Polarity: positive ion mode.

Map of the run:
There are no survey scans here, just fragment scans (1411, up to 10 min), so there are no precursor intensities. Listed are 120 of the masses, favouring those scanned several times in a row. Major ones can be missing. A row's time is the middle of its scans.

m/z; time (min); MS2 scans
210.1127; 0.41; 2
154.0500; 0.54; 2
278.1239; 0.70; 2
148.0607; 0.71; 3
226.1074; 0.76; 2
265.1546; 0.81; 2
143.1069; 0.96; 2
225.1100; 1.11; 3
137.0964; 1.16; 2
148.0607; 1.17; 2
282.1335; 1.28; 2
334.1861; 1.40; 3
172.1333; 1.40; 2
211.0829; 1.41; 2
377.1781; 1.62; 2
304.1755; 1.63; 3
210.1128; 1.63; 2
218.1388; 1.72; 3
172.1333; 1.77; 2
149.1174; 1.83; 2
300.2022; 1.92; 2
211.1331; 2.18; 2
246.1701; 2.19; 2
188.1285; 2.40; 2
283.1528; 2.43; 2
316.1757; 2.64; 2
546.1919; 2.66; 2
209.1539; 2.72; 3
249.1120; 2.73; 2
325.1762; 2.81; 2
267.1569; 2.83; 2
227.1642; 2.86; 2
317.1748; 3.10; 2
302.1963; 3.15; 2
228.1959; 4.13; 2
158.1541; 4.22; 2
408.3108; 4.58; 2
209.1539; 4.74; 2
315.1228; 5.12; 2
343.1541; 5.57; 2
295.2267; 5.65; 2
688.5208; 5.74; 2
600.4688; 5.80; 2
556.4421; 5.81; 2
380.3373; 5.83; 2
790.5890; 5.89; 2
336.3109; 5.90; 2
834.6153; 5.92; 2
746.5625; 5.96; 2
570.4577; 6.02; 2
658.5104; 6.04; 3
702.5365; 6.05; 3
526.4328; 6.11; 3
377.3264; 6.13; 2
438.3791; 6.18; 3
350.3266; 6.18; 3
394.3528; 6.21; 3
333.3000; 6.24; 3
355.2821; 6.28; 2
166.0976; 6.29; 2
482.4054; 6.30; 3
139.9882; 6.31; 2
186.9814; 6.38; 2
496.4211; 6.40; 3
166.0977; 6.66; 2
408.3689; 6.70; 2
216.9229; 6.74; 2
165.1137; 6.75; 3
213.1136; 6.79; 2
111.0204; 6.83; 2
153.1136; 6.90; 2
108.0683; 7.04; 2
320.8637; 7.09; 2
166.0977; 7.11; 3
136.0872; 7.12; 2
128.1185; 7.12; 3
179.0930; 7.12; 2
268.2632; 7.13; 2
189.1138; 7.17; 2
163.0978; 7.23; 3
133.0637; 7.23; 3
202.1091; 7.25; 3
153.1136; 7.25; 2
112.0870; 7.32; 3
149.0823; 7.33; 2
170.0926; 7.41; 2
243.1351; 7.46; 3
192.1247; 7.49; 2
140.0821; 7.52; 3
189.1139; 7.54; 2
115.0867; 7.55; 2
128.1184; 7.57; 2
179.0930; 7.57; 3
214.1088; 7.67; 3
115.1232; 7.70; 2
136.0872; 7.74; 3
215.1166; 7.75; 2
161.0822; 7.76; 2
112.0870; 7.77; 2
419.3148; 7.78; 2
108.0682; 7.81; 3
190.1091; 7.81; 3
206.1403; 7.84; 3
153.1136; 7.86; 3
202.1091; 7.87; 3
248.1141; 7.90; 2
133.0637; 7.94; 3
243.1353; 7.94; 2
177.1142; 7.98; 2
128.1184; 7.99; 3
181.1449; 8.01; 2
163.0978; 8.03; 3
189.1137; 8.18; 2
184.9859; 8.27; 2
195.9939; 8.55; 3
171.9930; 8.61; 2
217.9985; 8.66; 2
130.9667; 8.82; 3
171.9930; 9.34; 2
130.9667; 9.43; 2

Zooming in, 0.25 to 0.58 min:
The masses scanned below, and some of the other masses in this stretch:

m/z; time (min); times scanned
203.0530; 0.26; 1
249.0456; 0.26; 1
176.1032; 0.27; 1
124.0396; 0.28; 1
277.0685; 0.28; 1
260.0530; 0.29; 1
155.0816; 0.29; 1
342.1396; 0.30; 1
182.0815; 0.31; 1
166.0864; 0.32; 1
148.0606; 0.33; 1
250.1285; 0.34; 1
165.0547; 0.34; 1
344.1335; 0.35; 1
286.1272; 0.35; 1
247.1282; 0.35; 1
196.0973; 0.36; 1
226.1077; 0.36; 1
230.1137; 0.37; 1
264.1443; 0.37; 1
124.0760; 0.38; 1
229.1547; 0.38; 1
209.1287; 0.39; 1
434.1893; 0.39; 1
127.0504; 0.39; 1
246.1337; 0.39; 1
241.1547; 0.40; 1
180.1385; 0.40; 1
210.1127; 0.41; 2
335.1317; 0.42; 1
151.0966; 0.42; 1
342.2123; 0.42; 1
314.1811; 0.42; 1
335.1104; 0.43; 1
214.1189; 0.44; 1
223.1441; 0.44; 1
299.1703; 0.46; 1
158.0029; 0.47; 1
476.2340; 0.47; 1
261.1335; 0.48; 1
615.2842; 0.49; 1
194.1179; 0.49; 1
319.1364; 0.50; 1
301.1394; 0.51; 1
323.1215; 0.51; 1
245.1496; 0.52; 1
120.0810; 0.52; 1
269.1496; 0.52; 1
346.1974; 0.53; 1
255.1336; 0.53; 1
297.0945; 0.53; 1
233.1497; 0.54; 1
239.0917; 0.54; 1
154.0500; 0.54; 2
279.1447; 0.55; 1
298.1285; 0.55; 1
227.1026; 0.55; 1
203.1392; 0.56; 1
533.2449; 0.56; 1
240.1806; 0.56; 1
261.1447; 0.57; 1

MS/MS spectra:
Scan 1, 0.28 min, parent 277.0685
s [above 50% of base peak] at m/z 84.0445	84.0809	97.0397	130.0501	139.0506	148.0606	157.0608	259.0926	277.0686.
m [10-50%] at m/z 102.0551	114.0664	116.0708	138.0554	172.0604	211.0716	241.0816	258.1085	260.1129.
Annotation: Low-mass fragments fit 172.0604 C7H10NO4+, 157.0608 C6H9N2O3+, 148.0606 C5H10NO4+, 139.0506 C6H7N2O2+, 138.0554 C7H8NO2+, 130.0501 C5H8NO3+, 116.0708 C5H10NO2+, 114.0664 C4H8N3O+, 102.0551 C4H8NO2+, 97.0397 C4H5N2O+, 84.0809 C5H10N+, 84.0445 C4H6NO+. Commonly read as 84.0809 (lysine or pipecolate immonium), 84.0445 (glutamate or glutamine fragment), though other structures fit.

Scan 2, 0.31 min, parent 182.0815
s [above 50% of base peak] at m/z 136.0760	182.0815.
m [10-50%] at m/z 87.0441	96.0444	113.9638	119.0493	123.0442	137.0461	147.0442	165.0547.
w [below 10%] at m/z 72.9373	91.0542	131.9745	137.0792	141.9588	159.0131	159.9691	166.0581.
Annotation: [M+H]+ of C9H11NO3. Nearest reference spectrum Tyrosine, C(c1ccc(O)cc1)C(N)C(=O)O; the fit is partial, so an isomer is as likely. Class: Carboxylic acids and derivatives.
Peak formulas, by exact mass:
- 91.0542 = C7H7+ loss of C2H5NO3
- 119.0493 = C8H7O+ loss of CH5NO2
- 123.0442 = C7H7O2+ loss of C2H5NO
- 136.0760 = C8H10NO+ loss of CH2O2
- 147.0442 = C9H7O2+ loss of H2O + NH3
- 165.0547 = C9H9O3+ loss of NH3
- 182.0815 = precursor

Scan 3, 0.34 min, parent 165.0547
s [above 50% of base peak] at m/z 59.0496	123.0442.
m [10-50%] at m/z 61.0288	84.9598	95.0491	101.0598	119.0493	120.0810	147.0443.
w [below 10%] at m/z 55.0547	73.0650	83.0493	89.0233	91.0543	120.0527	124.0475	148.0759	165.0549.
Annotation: Elutes with scan 2, and the two masses fit one molecule, C9H11NO3, as [M+H]+ there and [M+H-NH3]+ here. That would make the ion C9H9O3+.
Peak formulas, by exact mass:
- 61.0288 = C2H5O2+
- 83.0493 = C5H7O+ loss of C4H2O2
- 89.0233 = C3H5O3+ loss of C6H4
- 91.0543 = C7H7+ loss of C2H2O3
- 95.0491 = C6H7O+ loss of C3H2O2
- 119.0493 = C8H7O+ loss of CH2O2
- 123.0442 = C7H7O2+ loss of C2H2O
- 147.0443 = C9H7O2+ loss of H2O
- 165.0549 = precursor

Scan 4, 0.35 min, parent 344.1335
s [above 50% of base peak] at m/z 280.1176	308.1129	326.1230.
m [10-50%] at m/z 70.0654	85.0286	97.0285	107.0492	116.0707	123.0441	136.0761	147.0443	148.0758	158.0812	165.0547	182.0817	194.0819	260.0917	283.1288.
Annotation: C15H22NO8+; most likely C15H21NO8 as [M+H]+. No structure assigned. (p = 0.90).
Ranked candidates for C15H21NO8 [M+H]+:
- N-(1-deoxy-fructopyranos-1-yl)-tyrosine betaine, O=C(O)C(Cc1ccc(O)cc1)NCC1(O)OCC(O)C(O)C1O: 0.15
- N-Fructosyl tyrosine, O=C(O)C(Cc1ccc(O)cc1)NCC1(O)OC(CO)C(O)C1O: 0.11
- O=C(O)C(Cc1ccc(O)cc1)NCC(=O)C(O)C(O)C(O)CO: 0.03
- something else: 0.71
Peak formulas, by exact mass:
- 70.0654 = C4H8N+
- 85.0286 = C4H5O2+
- 97.0285 = C5H5O2+
- 107.0492 = C7H7O+
- 116.0707 = C5H10NO2+
- 123.0441 = C7H7O2+
- 136.0761 = C8H10NO+
- 147.0443 = C9H7O2+
- 148.0758 = C9H10NO+
- 158.0812 = C7H12NO3+
- 165.0547 = C9H9O3+
- 182.0817 = C9H12NO3+
- 194.0819 = C10H12NO3+
- 260.0917 = C14H14NO4+
- 280.1176 = C14H18NO5+ loss of CH2O2 + H2O
- 308.1129 = C15H18NO6+ loss of 2 H2O
- 326.1230 = C15H20NO7+ loss of H2O

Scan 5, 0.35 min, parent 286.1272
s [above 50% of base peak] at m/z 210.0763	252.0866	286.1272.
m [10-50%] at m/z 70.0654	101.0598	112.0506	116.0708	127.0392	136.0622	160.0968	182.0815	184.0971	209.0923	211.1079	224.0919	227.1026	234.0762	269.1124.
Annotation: Best ion formula, uncertain: C11H21NNaO6+. Another ion of the same compound would help confirm this.

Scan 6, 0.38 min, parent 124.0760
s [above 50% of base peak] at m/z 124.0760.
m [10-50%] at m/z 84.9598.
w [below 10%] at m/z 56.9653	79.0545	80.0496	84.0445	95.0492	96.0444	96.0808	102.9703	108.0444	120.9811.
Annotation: Composition C7H10NO+; not identified further. A better scan would help confirm this.

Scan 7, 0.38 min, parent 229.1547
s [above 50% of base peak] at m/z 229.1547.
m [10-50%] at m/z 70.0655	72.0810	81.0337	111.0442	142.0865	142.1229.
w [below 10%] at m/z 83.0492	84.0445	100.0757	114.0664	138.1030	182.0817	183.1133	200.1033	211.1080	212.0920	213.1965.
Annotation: C11H21N2O3+; most likely C11H20N2O3 as [M+H]+. No structure assigned. (p = 0.80).
Peak formulas, by exact mass:
- 70.0655 = C4H8N+
- 72.0810 = C4H10N+
- 81.0337 = C5H5O+
- 83.0492 = C5H7O+
- 84.0445 = C4H6NO+
- 100.0757 = C5H10NO+
- 111.0442 = C6H7O2+
- 142.0865 = C7H12NO2+ loss of C4H9NO
- 142.1229 = C8H16NO+ loss of C3H5NO2
- 183.1133 = C9H15N2O2+ loss of C2H6O
- 229.1547 = precursor

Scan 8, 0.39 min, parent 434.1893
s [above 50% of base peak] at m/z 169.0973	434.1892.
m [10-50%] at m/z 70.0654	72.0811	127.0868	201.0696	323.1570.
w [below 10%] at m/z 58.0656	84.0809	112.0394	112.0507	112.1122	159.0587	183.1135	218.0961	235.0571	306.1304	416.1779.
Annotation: C17H32N5O4S2+; most likely C17H31N5O4S2 as [M+H]+. No structure assigned. (p = 0.86). Likely class: Carboxylic acids and derivatives.
Peak formulas, by exact mass:
- 58.0656 = C3H8N+
- 70.0654 = C4H8N+
- 72.0811 = C4H10N+
- 84.0809 = C5H10N+
- 112.0394 = C5H6NO2+
- 112.0507 = C4H6N3O+
- 112.1122 = C7H14N+
- 127.0868 = C6H11N2O+
- 159.0587 = C6H11N2OS+
- 169.0973 = C8H13N2O2+
- 183.1135 = C9H15N2O2+
- 306.1304 = C12H24N3O2S2+
- 323.1570 = C12H27N4O2S2+
- 416.1779 = C17H30N5O3S2+ loss of H2O
- 434.1892 = precursor

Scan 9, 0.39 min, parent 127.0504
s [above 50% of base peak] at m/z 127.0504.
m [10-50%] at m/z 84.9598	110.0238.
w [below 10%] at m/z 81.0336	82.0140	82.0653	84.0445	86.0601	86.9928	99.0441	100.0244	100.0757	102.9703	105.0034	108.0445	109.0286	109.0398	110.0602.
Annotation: Composition C5H7N2O2+; not identified further.

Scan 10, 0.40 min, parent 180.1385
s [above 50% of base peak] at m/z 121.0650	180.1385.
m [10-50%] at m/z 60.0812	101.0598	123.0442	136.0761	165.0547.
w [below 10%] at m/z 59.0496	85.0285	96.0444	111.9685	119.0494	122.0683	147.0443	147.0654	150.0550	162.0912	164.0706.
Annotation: Likely Candicine, C[N+](C)(C)CCc1ccc(O)cc1 (C11H18NO, [M]+). (p = 0.78).
Ranked candidates for C11H18NO [M]+:
- Candicine, C[N+](C)(C)CCc1ccc(O)cc1: 0.78
- something else: 0.22
Peak formulas, by exact mass:
- 60.0812 = C3H10N+ protonated trimethylamine
- 121.0650 = C8H9O+ (piece *CCc1ccc(O)cc1)
- 136.0761 = C8H10NO+ loss of C3H8
- 180.1385 = precursor

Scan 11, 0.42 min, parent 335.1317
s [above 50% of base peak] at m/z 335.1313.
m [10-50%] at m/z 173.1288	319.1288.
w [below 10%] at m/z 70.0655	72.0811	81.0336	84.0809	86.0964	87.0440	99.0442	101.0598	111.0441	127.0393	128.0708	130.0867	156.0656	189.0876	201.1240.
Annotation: Low-mass fragments fit 173.1288 C8H17N2O2+, 156.0656 C7H10NO3+, 130.0867 C6H12NO2+, 128.0708 C6H10NO2+, 127.0393 C6H7O3+, 111.0441 C6H7O2+, 101.0598 C5H9O2+, 99.0442 C5H7O2+, 87.0440 C4H7O2+, 86.0964 C5H12N+, 84.0809 C5H10N+, 81.0336 C5H5O+, 72.0811 C4H10N+, 70.0655 C4H8N+. Commonly read as 86.0964 (leucine or isoleucine immonium), 84.0809 (lysine or pipecolate immonium), 70.0655 (proline immonium), though other structures fit.

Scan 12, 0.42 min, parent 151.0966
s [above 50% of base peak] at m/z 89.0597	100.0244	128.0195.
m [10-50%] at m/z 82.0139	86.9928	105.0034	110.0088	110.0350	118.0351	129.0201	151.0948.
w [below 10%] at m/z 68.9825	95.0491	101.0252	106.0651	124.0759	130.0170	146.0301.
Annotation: Composition C6H15O4+; not identified further. Much of the strong signal is not assigned to this ion.

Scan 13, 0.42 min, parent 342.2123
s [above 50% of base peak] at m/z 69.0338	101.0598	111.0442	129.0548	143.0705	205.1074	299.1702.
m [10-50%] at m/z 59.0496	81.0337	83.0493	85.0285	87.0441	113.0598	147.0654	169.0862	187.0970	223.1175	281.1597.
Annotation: Best ion formula, uncertain: C14H32NO8+. The call may need more than this one scan. (p = 0.69).
Peak formulas, by exact mass:
- 59.0496 = C3H7O+
- 69.0338 = C4H5O+
- 81.0337 = C5H5O+
- 83.0493 = C5H7O+
- 85.0285 = C4H5O2+
- 87.0441 = C4H7O2+
- 101.0598 = C5H9O2+
- 111.0442 = C6H7O2+
- 113.0598 = C6H9O2+
- 129.0548 = C6H9O3+
- 143.0705 = C7H11O3+
- 147.0654 = C6H11O4+
- 169.0862 = C9H13O3+
- 187.0970 = C9H15O4+
- 223.1175 = C9H19O6+
- 281.1597 = C12H25O7+ loss of C2H7NO
- 299.1702 = C12H27O8+ loss of C2H5N

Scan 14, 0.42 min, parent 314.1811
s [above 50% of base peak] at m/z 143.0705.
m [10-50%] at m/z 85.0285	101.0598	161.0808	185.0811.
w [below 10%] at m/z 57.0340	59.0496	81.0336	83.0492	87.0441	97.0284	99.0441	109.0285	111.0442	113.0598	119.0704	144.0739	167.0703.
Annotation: C12H28NO8+; most likely C12H24O8 as [M+NH4]+. No structure assigned. (p = 0.81).
Peak formulas, by exact mass:
- 57.0340 = C3H5O+
- 59.0496 = C3H7O+
- 81.0336 = C5H5O+
- 85.0285 = C4H5O2+
- 87.0441 = C4H7O2+
- 101.0598 = C5H9O2+
- 109.0285 = C6H5O2+
- 111.0442 = C6H7O2+
- 113.0598 = C6H9O2+
- 119.0704 = C5H11O3+
- 143.0705 = C7H11O3+
- 161.0808 = C7H13O4+
- 167.0703 = C9H11O3+
- 185.0811 = C9H13O4+

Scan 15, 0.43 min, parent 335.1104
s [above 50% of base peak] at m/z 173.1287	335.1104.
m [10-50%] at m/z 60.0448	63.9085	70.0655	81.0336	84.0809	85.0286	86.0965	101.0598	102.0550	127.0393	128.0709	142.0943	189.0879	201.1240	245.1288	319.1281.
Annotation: Comes out with scan 14, and together they fit one molecule, C12H24O8, as [M+NH4]+ there and [M+K]+ here. Without that clue: Low-mass fragments fit 173.1287 C8H17N2O2+, 128.0709 C6H10NO2+, 127.0393 C6H7O3+, 102.0550 C4H8NO2+, 101.0598 C5H9O2+, 86.0965 C5H12N+, 85.0286 C4H5O2+, 84.0809 C5H10N+, 81.0336 C5H5O+, 70.0655 C4H8N+, 60.0448 C2H6NO+. Commonly read as 86.0965 (leucine or isoleucine immonium), 84.0809 (lysine or pipecolate immonium), 70.0655 (proline immonium), though other structures fit.

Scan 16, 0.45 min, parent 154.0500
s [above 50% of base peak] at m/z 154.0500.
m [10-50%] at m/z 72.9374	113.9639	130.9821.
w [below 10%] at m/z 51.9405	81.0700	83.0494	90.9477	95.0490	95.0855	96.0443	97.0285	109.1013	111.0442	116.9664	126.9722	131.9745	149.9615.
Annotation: Best ion formula, uncertain: C7H8NO3+.

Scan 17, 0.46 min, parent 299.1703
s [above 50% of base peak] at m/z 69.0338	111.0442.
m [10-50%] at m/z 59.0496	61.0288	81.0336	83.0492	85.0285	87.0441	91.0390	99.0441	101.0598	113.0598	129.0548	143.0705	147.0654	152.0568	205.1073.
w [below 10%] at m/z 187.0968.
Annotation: Best ion formula, uncertain: C12H27O8+. (p = 0.78).
Peak formulas, by exact mass:
- 59.0496 = C3H7O+
- 61.0288 = C2H5O2+
- 69.0338 = C4H5O+
- 81.0336 = C5H5O+
- 83.0492 = C5H7O+
- 85.0285 = C4H5O2+
- 87.0441 = C4H7O2+
- 91.0390 = C3H7O3+
- 99.0441 = C5H7O2+
- 101.0598 = C5H9O2+
- 111.0442 = C6H7O2+
- 113.0598 = C6H9O2+
- 129.0548 = C6H9O3+
- 143.0705 = C7H11O3+
- 147.0654 = C6H11O4+
- 187.0968 = C9H15O4+
- 205.1073 = C9H17O5+

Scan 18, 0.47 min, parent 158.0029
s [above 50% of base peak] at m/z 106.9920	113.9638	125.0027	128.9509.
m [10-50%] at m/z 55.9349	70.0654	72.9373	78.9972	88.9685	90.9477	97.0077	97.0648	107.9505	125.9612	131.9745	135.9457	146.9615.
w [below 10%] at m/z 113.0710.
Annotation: Likely inorganic or metal-containing ion. (p = 0.80)

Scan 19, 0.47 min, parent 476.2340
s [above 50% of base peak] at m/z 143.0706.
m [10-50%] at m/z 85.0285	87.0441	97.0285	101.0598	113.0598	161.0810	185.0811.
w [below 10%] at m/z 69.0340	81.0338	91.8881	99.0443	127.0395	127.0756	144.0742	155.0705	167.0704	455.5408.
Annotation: C18H38NO13+; most likely C18H34O13 as [M+NH4]+. No structure assigned. (p = 0.79).
Peak formulas, by exact mass:
- 81.0338 = C5H5O+
- 85.0285 = C4H5O2+
- 87.0441 = C4H7O2+
- 97.0285 = C5H5O2+
- 99.0443 = C5H7O2+
- 101.0598 = C5H9O2+
- 113.0598 = C6H9O2+
- 127.0395 = C6H7O3+
- 127.0756 = C7H11O2+
- 143.0706 = C7H11O3+
- 155.0705 = C8H11O3+
- 161.0810 = C7H13O4+
- 167.0704 = C9H11O3+
- 185.0811 = C9H13O4+

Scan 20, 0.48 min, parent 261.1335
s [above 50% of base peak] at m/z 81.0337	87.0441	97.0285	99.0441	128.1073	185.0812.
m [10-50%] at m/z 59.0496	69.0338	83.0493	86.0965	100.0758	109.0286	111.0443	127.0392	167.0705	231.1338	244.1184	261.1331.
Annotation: Comes out with scan 14, and the two masses fit one molecule, C12H24O8, as [M+NH4]+ there and [M+H-2H2O]+ here. Going by this scan only: Low-mass fragments fit 128.1073 C7H14NO+, 127.0392 C6H7O3+, 111.0443 C6H7O2+, 100.0758 C5H10NO+, 99.0441 C5H7O2+, 97.0285 C5H5O2+, 87.0441 C4H7O2+, 86.0965 C5H12N+, 83.0493 C5H7O+, 81.0337 C5H5O+, 69.0338 C4H5O+, 59.0496 C3H7O+. Commonly read as 86.0965 (leucine or isoleucine immonium), though other structures fit.

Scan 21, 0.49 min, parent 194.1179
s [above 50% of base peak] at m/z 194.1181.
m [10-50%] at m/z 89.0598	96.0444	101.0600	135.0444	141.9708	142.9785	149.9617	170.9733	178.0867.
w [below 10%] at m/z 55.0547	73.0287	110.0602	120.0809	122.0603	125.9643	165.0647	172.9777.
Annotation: Best ion formula, uncertain: C11H16NO2+. (p = 0.78).
Peak formulas, by exact mass:
- 55.0547 = C4H7+
- 73.0287 = C3H5O2+
- 96.0444 = C5H6NO+ loss of C6H10O
- 101.0600 = C5H9O2+ loss of C6H7N
- 110.0602 = C6H8NO+ loss of C5H8O
- 120.0809 = C8H10N+ loss of C3H6O2
- 122.0603 = C7H8NO+ loss of C4H8O
- 135.0444 = C8H7O2+ loss of C3H9N
- 178.0867 = C10H12NO2+ loss of CH4
- 194.1181 = precursor

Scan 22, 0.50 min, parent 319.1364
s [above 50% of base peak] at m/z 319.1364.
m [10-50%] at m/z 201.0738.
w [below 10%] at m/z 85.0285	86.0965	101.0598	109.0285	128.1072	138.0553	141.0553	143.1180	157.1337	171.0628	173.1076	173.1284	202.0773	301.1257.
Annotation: Appears at about the same time as scan 14, and together they fit one molecule, C12H24O8, as [M+NH4]+ there and [M+Na]+ here. The ion is then C12H24NaO8+.
Peak formulas, by exact mass:
- 85.0285 = C4H5O2+
- 109.0285 = C6H5O2+
- 141.0553 = C7H9O3+
- 171.0628 = C6H12NaO4+
- 201.0738 = C7H14NaO5+
- 301.1257 = C12H22NaO7+ loss of H2O
- 319.1364 = precursor

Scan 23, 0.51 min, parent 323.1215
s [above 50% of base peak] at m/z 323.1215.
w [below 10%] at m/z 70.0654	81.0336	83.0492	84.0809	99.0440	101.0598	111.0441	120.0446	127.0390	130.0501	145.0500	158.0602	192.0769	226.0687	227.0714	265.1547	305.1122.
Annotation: Composition C13H20N2NaO6+; not identified further. Another ion of the same compound would help confirm this. (p = 0.93).
Peak formulas, by exact mass:
- 70.0654 = C4H8N+
- 81.0336 = C5H5O+
- 83.0492 = C5H7O+
- 84.0809 = C5H10N+
- 99.0440 = C5H7O2+
- 101.0598 = C5H9O2+
- 111.0441 = C6H7O2+
- 120.0446 = C7H6NO+
- 127.0390 = C6H7O3+
- 130.0501 = C5H8NO3+
- 145.0500 = C6H9O4+
- 158.0602 = C10H8NO+
- 226.0687 = C8H13NNaO5+ loss of C5H7NO
- 305.1122 = C13H18N2NaO5+ loss of H2O
- 323.1215 = precursor

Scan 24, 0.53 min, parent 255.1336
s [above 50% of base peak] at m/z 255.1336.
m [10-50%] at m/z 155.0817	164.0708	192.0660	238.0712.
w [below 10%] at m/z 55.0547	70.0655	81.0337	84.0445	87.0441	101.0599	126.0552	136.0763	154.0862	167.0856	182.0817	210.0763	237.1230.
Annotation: Best ion formula, uncertain: C12H19N2O4+. A better scan would help confirm this. (p = 0.77).
Peak formulas, by exact mass:
- 55.0547 = C4H7+
- 70.0655 = C4H8N+
- 81.0337 = C5H5O+
- 84.0445 = C4H6NO+
- 87.0441 = C4H7O2+
- 101.0599 = C5H9O2+
- 126.0552 = C6H8NO2+
- 136.0763 = C8H10NO+
- 154.0862 = C8H12NO2+
- 155.0817 = C7H11N2O2+
- 164.0708 = C9H10NO2+ loss of C3H9NO2
- 182.0817 = C9H12NO3+ loss of C3H7NO
- 192.0660 = C10H10NO3+
- 210.0763 = C10H12NO4+ loss of C2H7N
- 237.1230 = C12H17N2O3+ loss of H2O
- 255.1336 = precursor

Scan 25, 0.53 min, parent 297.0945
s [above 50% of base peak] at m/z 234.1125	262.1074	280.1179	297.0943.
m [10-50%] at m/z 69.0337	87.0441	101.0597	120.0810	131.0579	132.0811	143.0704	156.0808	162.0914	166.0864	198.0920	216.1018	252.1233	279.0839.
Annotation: Neutral losses: H2O to 279.0839. Low-mass fragments fit 166.0864 C9H12NO2+, 143.0704 C7H11O3+, 132.0811 C9H10N+, 120.0810 C8H10N+, 101.0597 C5H9O2+, 87.0441 C4H7O2+, 69.0337 C4H5O+. Commonly read as 120.0810 (phenylalanine immonium), though other structures fit.

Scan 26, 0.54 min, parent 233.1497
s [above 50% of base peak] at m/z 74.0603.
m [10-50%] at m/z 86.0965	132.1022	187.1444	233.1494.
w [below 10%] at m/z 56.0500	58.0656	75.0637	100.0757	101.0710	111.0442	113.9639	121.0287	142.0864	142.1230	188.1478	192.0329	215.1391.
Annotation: C10H21N2O4+; most likely C10H20N2O4 as [M+H]+. No structure assigned. (p = 0.96). Likely class: Carboxylic acids and derivatives.
Peak formulas, by exact mass:
- 56.0500 = C3H6N+
- 74.0603 = C3H8NO+
- 86.0965 = C5H12N+
- 101.0710 = C4H9N2O+
- 111.0442 = C6H7O2+
- 121.0287 = C7H5O2+
- 132.1022 = C6H14NO2+
- 187.1444 = C9H19N2O2+ loss of CH2O2
- 215.1391 = C10H19N2O3+ loss of H2O
- 233.1494 = precursor

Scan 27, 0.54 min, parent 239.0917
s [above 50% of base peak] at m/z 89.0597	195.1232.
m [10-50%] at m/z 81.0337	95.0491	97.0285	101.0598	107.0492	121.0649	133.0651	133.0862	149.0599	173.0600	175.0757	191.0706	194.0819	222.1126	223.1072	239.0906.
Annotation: C12H15O5+; most likely C12H14O5 as [M+H]+. No structure assigned. (p = 0.81).
Ranked candidates for C12H14O5 [M+H]+:
- OC1=CC=CC2(O)C3OC3COCC3OC3C12: 0.04
- O=C1C=CC2(CO)C3CC4CC2(C1)OC(O4)O3: 0.04
- OC1=C2CC(O)(C=C1)C1OC1COCC1OC21: 0.03
- something else: 0.89
Peak formulas, by exact mass:
- 81.0337 = C5H5O+
- 89.0597 = C4H9O2+
- 95.0491 = C6H7O+
- 97.0285 = C5H5O2+
- 101.0598 = C5H9O2+
- 107.0492 = C7H7O+
- 121.0649 = C8H9O+
- 133.0651 = C9H9O+
- 149.0599 = C9H9O2+ loss of C3H6O3
- 173.0600 = C11H9O2+
- 175.0757 = C11H11O2+ loss of CH2O2 + H2O
- 191.0706 = C11H11O3+ loss of CH4O2
- 239.0906 = precursor

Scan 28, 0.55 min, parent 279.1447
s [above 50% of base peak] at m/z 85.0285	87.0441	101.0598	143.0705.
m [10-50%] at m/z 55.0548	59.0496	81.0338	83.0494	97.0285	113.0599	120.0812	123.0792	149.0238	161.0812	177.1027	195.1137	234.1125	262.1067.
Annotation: Low-mass fragments fit 161.0812 C7H13O4+, 143.0705 C7H11O3+, 120.0812 C8H10N+, 113.0599 C6H9O2+, 101.0598 C5H9O2+, 87.0441 C4H7O2+, 85.0285 C4H5O2+, 83.0494 C5H7O+, 59.0496 C3H7O+. Commonly read as 120.0812 (phenylalanine immonium), though other structures fit.

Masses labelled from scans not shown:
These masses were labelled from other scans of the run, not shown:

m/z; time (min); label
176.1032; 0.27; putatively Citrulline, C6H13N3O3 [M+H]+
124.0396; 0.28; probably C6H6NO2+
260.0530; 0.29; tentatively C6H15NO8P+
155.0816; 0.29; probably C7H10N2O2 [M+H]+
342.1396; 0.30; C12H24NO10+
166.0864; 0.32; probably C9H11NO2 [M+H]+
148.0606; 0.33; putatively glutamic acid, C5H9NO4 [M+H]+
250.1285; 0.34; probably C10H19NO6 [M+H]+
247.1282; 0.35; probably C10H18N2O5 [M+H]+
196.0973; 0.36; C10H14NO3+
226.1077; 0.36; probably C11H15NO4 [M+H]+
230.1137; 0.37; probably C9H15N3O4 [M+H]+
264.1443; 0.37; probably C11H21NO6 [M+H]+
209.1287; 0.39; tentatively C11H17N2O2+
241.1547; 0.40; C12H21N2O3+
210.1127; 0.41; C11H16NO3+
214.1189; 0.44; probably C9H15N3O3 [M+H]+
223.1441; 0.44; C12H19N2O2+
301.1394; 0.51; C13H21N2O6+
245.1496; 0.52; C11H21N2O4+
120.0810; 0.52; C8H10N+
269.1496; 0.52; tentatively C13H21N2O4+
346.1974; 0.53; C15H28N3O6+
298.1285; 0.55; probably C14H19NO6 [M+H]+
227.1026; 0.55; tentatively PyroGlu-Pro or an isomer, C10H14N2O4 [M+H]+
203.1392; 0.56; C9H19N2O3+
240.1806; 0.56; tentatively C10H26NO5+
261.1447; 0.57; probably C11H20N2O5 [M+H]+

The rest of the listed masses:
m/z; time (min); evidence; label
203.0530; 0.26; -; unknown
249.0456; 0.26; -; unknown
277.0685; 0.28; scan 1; unknown
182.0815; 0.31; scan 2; tentatively Tyrosine or an isomer, C9H11NO3 [M+H]+
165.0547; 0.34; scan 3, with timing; probably [M+H-NH3]+ of the molecule that gives 182.0815 (tentatively Tyrosine or an isomer)
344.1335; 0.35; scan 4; probably C15H21NO8 [M+H]+
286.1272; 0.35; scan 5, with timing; probably [M+Na]+ of the molecule that gives 264.1443 (C11H21NO6)
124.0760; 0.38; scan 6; probably C7H10NO+
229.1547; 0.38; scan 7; probably C11H20N2O3 [M+H]+
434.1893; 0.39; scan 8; probably C17H31N5O4S2 [M+H]+
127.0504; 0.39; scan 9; probably C5H7N2O2+
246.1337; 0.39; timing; probably [M+H-H2O]+ of the molecule that gives 264.1443 (C11H21NO6)
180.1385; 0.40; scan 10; likely Candicine, C11H18NO [M]+
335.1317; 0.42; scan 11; unknown
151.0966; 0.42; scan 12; probably C6H15O4+ (the spectrum may be mixed)
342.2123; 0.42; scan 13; tentatively C14H32NO8+
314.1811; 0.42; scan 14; probably C12H24O8 [M+NH4]+
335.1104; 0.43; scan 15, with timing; probably [M+K]+ of the molecule that gives 314.1811 (C12H24O8)
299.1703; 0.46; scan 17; tentatively C12H27O8+
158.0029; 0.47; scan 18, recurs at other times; probably an inorganic or metal-containing ion (perhaps background, or a peak's tail)
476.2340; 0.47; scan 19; probably C18H34O13 [M+NH4]+
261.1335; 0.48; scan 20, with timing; probably [M+H-2H2O]+ of the molecule that gives 314.1811 (C12H24O8)
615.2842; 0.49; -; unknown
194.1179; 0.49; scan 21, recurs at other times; tentatively C11H16NO2+ (perhaps background, or a peak's tail)
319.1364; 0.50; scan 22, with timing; probably [M+Na]+ of the molecule that gives 314.1811 (C12H24O8)
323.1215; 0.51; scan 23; probably C13H20N2NaO6+
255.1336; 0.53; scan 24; tentatively C12H19N2O4+
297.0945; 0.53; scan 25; unknown
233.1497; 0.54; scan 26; probably C10H20N2O4 [M+H]+
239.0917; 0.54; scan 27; probably C12H14O5 [M+H]+
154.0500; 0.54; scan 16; tentatively C7H8NO3+
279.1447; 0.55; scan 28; unknown
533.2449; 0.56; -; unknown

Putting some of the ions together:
- At 0.31 min, 2 masses probably come from one molecule, tentatively Tyrosine or an isomer (C9H11NO3): 182.0815 [M+H]+ and 165.0547 [M+H-NH3]+.
- At 0.37 min, 3 masses probably come from one molecule, C11H21NO6: 264.1443 [M+H]+, 286.1272 [M+Na]+ and 246.1337 [M+H-H2O]+.
- At 0.42 min, 4 masses probably come from one molecule, C12H24O8: 314.1811 [M+NH4]+, 319.1364 [M+Na]+, 335.1104 [M+K]+ and 261.1335 [M+H-2H2O]+.